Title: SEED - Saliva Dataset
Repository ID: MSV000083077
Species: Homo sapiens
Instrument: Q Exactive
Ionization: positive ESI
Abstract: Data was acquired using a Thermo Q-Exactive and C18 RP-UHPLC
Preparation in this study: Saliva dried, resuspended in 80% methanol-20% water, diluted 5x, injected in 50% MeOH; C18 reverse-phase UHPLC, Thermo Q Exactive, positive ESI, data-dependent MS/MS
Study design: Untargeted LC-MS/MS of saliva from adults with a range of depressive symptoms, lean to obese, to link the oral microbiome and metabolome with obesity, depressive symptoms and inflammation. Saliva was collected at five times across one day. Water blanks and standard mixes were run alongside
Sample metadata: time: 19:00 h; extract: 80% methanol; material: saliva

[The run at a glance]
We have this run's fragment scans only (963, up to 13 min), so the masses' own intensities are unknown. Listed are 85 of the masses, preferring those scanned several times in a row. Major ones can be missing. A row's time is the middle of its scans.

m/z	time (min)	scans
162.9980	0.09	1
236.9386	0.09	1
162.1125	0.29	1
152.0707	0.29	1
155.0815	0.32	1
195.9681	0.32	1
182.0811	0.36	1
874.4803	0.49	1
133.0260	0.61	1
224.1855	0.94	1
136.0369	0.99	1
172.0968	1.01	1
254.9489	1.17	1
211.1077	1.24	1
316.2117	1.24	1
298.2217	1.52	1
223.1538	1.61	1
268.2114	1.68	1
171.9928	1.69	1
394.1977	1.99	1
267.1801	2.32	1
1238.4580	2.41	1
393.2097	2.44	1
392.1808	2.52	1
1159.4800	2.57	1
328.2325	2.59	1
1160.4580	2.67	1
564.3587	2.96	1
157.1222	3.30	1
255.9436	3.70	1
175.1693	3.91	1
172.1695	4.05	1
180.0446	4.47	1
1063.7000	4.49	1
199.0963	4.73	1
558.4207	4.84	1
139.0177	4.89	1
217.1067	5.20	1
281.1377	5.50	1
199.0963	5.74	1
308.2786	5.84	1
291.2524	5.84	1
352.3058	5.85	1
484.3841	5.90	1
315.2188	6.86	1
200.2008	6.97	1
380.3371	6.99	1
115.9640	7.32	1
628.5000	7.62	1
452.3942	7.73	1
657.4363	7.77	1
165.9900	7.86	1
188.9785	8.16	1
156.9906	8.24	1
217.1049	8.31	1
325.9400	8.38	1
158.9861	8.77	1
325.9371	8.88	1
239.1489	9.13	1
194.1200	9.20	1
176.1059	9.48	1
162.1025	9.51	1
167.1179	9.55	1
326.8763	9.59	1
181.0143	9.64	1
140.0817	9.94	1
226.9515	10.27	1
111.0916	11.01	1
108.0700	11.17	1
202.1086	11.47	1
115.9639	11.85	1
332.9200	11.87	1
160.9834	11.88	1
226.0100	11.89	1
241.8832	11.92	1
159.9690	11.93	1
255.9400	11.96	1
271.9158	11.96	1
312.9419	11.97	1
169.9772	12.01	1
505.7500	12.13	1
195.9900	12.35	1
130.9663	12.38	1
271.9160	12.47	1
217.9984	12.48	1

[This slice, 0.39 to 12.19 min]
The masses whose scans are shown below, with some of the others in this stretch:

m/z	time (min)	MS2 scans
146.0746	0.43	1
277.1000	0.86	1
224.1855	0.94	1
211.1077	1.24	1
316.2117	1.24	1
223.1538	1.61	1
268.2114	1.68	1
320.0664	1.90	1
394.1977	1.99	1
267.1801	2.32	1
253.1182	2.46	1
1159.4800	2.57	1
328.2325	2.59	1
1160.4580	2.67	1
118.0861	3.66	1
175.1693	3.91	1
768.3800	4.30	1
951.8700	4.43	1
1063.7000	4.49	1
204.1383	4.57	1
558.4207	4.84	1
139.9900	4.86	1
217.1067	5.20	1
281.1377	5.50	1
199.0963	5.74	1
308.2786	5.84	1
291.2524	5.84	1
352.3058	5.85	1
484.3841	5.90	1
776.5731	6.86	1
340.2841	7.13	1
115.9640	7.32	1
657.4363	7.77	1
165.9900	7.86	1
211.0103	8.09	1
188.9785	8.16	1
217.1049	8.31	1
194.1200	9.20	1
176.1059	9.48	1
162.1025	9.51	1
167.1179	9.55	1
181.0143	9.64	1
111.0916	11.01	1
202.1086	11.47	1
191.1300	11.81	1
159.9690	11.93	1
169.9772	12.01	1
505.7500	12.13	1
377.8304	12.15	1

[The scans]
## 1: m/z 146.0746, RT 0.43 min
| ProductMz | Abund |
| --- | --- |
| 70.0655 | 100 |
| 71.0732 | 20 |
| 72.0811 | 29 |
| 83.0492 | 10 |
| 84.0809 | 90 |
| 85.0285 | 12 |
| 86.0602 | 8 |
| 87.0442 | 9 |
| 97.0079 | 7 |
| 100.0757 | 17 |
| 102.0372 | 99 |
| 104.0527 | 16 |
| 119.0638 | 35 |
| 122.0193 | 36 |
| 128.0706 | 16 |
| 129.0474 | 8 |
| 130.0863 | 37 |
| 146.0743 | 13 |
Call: Precursor loses HCN to 119.0638. Ion C5H12N3S+, likely [M+H]+ of C5H11N3S; structure open. Estimated probability 0.84.

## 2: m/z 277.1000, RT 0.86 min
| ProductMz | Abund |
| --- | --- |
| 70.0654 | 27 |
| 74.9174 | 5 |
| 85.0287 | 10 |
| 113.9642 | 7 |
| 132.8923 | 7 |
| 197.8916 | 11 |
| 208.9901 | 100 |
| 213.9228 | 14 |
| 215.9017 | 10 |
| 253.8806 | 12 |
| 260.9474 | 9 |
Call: Fragments with one fitting formula: 85.0287 C4H5O2+, 70.0654 C4H8N+. No confident formula. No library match.

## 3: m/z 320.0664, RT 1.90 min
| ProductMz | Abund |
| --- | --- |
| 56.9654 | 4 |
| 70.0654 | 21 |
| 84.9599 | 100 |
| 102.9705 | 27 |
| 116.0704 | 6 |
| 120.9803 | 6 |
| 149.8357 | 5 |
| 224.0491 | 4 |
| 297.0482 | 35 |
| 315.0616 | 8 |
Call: Fragments with one fitting formula: 116.0704 C5H10NO2+, 70.0654 C4H8N+. No confident formula. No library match.

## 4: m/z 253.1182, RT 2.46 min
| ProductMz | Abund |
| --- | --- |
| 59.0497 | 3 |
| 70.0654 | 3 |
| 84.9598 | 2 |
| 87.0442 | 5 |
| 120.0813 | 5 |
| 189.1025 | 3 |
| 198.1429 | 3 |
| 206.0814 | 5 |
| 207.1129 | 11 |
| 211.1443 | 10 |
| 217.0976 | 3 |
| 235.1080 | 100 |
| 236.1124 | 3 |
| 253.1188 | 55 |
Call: Ion C12H17N2O4+, likely [M+H]+ of C12H16N2O4; structure open. Estimated probability 0.94.
Structure candidates for C12H16N2O4 [M+H]+, most likely first: 3-ethyl-2,5-pyrazinedipropanoic acid, CCc1nc(CCC(=O)O)cnc1CCC(=O)O, p=0.32; Cc1nc(CCC(=O)O)c(C)nc1CCC(=O)O, p=0.13; OCC1Cc2nc3c(nc2CO1)C(CO)OCC3, p=0.05; none of these, p=0.50

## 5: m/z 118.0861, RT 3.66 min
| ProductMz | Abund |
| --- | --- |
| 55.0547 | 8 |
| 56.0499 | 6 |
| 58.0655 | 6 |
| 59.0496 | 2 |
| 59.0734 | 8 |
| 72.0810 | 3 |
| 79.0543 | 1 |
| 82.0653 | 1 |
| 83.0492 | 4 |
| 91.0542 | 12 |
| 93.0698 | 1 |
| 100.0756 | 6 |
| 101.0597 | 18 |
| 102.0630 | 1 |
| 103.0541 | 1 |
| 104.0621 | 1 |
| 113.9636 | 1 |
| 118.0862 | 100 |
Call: The ion is C5H12NO2+. Estimated probability 1.00. Class: Fatty Acyls.

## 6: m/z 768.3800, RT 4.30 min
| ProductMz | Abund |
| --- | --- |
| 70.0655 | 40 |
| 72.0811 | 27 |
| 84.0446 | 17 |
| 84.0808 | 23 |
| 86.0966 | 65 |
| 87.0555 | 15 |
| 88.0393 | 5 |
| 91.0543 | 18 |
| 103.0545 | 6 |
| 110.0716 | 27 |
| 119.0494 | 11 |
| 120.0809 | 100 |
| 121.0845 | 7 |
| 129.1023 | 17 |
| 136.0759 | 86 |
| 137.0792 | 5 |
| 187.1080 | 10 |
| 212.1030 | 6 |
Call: Fragments with one fitting formula: 136.0759 C8H10NO+, 120.0809 C8H10N+, 86.0966 C5H12N+, 72.0811 C4H10N+, 70.0655 C4H8N+. No confident formula. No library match.

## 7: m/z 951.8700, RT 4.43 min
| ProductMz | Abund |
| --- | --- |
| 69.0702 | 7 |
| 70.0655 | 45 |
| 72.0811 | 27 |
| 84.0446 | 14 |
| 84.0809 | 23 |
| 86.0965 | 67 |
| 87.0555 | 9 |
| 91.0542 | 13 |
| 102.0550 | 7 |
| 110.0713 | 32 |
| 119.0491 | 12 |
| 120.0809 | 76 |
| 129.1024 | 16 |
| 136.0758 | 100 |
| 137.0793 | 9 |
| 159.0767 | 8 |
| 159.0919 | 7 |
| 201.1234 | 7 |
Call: Fragments with one fitting formula: 136.0758 C8H10NO+, 120.0809 C8H10N+, 110.0713 C5H8N3+, 86.0965 C5H12N+, 70.0655 C4H8N+. No confident formula. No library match.

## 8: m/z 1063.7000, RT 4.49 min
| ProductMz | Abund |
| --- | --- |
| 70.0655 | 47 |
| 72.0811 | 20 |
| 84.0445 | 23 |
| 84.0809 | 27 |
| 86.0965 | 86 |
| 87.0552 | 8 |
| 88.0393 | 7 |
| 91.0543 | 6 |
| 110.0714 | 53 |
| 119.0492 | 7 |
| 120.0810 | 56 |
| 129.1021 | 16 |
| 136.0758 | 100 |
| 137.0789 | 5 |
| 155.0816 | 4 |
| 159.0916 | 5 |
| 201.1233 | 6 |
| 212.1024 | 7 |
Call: Fragments with one fitting formula: 136.0758 C8H10NO+, 120.0810 C8H10N+, 110.0714 C5H8N3+, 86.0965 C5H12N+, 70.0655 C4H8N+. No confident formula. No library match.

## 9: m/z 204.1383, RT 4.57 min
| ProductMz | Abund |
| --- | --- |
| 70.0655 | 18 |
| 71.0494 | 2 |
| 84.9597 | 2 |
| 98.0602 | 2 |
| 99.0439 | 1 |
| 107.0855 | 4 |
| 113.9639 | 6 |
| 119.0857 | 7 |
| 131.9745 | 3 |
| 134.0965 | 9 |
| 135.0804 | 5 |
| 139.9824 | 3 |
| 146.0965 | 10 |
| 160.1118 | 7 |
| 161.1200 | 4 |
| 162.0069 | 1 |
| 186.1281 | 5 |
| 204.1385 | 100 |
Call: The ion is C13H18NO+. Estimated probability 1.00.

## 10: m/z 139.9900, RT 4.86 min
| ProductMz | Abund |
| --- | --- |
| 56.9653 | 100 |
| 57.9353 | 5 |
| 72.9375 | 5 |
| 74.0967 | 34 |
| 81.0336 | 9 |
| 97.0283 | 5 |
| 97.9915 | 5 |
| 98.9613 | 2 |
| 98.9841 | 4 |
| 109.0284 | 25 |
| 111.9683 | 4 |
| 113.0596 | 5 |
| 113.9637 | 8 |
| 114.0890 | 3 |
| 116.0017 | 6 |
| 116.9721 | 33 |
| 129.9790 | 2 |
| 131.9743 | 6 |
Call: No confident formula. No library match.

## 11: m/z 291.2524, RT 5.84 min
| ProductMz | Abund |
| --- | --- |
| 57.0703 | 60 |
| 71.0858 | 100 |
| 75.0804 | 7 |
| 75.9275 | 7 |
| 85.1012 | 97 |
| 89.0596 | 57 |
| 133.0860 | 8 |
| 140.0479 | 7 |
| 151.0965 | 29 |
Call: The ion is C16H35O4+. Estimated probability 1.00. Class: Organooxygen compounds.

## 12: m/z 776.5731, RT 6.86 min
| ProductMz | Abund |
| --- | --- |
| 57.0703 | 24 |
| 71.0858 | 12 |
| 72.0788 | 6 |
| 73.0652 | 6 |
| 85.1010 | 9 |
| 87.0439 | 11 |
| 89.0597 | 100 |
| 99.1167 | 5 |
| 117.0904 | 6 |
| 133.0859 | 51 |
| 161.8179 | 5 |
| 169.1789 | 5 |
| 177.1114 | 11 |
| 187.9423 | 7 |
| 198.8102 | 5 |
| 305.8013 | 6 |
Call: Ion C38H82NO14+, likely [M+NH4]+ of C38H78O14; structure open. Estimated probability 0.91. Class: Organooxygen compounds.
Structure candidates for C38H78O14 [M+NH4]+, most likely first: CCCCCCCCCCCCOCCOCCOCCOCCOCCOCCOCCOCCOCCOCCOCCOCCOCCO, p=0.47; none of these, p=0.53

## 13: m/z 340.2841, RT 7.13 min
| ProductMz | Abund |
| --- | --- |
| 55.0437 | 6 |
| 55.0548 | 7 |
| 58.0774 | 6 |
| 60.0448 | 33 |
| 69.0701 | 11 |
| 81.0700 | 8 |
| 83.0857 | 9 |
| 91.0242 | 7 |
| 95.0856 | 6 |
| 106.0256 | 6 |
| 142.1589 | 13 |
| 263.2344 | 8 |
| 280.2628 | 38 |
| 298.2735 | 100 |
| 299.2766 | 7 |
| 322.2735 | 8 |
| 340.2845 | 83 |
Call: The ion is C20H38NO3+. Estimated probability 1.00.

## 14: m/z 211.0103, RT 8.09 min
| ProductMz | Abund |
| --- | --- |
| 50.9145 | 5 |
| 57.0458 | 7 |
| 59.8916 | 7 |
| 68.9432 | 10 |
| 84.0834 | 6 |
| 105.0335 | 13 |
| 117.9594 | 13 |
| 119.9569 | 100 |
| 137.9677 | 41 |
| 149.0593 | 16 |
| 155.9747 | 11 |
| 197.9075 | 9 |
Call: Reads as inorganic or metal-containing ion. Estimated probability 0.80.

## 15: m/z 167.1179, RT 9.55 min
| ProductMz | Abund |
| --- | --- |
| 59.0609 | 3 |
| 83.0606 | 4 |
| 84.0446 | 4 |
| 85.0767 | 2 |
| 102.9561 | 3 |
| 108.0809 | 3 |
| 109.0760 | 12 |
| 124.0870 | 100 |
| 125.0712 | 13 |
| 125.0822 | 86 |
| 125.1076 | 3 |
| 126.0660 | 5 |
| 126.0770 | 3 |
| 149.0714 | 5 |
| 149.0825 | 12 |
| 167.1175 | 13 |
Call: Precursor loses C3H6 to 125.0712. Fragments with one fitting formula: 125.0822 C5H9N4+, 125.0712 C6H9N2O+, 124.0870 C6H10N3+, 109.0760 C6H9N2+. No confident formula. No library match.

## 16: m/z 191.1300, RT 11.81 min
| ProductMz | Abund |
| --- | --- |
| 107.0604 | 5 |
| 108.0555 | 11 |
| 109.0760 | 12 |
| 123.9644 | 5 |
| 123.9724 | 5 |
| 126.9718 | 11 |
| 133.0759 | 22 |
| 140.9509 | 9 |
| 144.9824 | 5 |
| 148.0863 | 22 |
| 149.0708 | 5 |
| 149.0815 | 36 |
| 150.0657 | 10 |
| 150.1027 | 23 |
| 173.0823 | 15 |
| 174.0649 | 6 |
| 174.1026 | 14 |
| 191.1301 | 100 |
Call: The ion is C10H15N4+. Estimated probability 0.99.

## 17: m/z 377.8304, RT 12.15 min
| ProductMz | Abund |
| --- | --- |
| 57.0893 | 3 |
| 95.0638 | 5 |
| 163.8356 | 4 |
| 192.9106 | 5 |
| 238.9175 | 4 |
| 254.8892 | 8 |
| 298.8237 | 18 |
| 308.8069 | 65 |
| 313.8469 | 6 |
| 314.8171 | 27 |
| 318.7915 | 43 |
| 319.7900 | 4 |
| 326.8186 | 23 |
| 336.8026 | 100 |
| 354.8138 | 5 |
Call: Reads as inorganic or metal-containing ion. Estimated probability 0.80.

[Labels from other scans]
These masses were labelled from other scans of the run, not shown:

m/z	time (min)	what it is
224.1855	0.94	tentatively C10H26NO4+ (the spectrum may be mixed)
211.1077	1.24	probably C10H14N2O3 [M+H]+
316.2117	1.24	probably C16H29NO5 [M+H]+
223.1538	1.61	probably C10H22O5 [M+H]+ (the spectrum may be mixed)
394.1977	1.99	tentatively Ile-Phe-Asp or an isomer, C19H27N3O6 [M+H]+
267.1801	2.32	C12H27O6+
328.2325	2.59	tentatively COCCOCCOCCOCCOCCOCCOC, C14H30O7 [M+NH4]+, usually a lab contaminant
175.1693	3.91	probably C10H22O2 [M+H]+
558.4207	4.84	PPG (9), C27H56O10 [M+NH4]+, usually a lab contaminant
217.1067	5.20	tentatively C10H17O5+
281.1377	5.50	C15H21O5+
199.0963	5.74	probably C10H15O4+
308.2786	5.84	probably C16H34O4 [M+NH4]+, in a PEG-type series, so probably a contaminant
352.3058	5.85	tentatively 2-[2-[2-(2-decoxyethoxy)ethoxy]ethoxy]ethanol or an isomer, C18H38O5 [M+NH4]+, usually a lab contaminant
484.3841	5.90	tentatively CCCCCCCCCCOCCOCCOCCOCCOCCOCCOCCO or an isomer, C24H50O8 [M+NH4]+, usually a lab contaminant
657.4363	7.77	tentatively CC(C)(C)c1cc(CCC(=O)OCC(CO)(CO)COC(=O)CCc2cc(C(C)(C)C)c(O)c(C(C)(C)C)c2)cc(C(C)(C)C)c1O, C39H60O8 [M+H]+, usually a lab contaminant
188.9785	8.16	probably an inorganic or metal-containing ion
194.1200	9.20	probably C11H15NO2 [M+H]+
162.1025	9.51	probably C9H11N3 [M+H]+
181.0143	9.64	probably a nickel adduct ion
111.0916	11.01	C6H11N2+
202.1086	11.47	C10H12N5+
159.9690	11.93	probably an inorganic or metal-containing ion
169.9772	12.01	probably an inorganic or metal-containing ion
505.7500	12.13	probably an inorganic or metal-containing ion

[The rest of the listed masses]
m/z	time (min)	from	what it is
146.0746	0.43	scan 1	probably C5H11N3S [M+H]+
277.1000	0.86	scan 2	unknown
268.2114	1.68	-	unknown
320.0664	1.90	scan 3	unknown
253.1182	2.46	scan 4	probably C12H16N2O4 [M+H]+
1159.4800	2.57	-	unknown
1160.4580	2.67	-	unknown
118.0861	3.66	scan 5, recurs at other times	C5H12NO2+ (perhaps background, or a peak's tail)
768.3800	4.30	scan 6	unknown
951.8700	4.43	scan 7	unknown
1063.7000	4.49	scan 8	unknown
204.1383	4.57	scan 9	C13H18NO+
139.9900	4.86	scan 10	unknown
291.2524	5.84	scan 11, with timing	probably [M+H]+ of the molecule that gives 308.2786 (C16H34O4), in a PEG-type series, so probably a contaminant
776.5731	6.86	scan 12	probably C38H78O14 [M+NH4]+, in a PEG-type series, so probably a contaminant
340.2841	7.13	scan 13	C20H38NO3+
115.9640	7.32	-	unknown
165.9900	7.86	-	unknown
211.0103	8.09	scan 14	probably an inorganic or metal-containing ion
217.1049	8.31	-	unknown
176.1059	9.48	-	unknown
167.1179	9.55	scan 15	unknown
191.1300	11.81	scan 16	C10H15N4+
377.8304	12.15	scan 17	probably an inorganic or metal-containing ion

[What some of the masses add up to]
- At 5.84 min, 2 masses probably come from one molecule, C16H34O4, in a PEG-type series, so probably a contaminant: 308.2786 [M+NH4]+ and 291.2524 [M+H]+.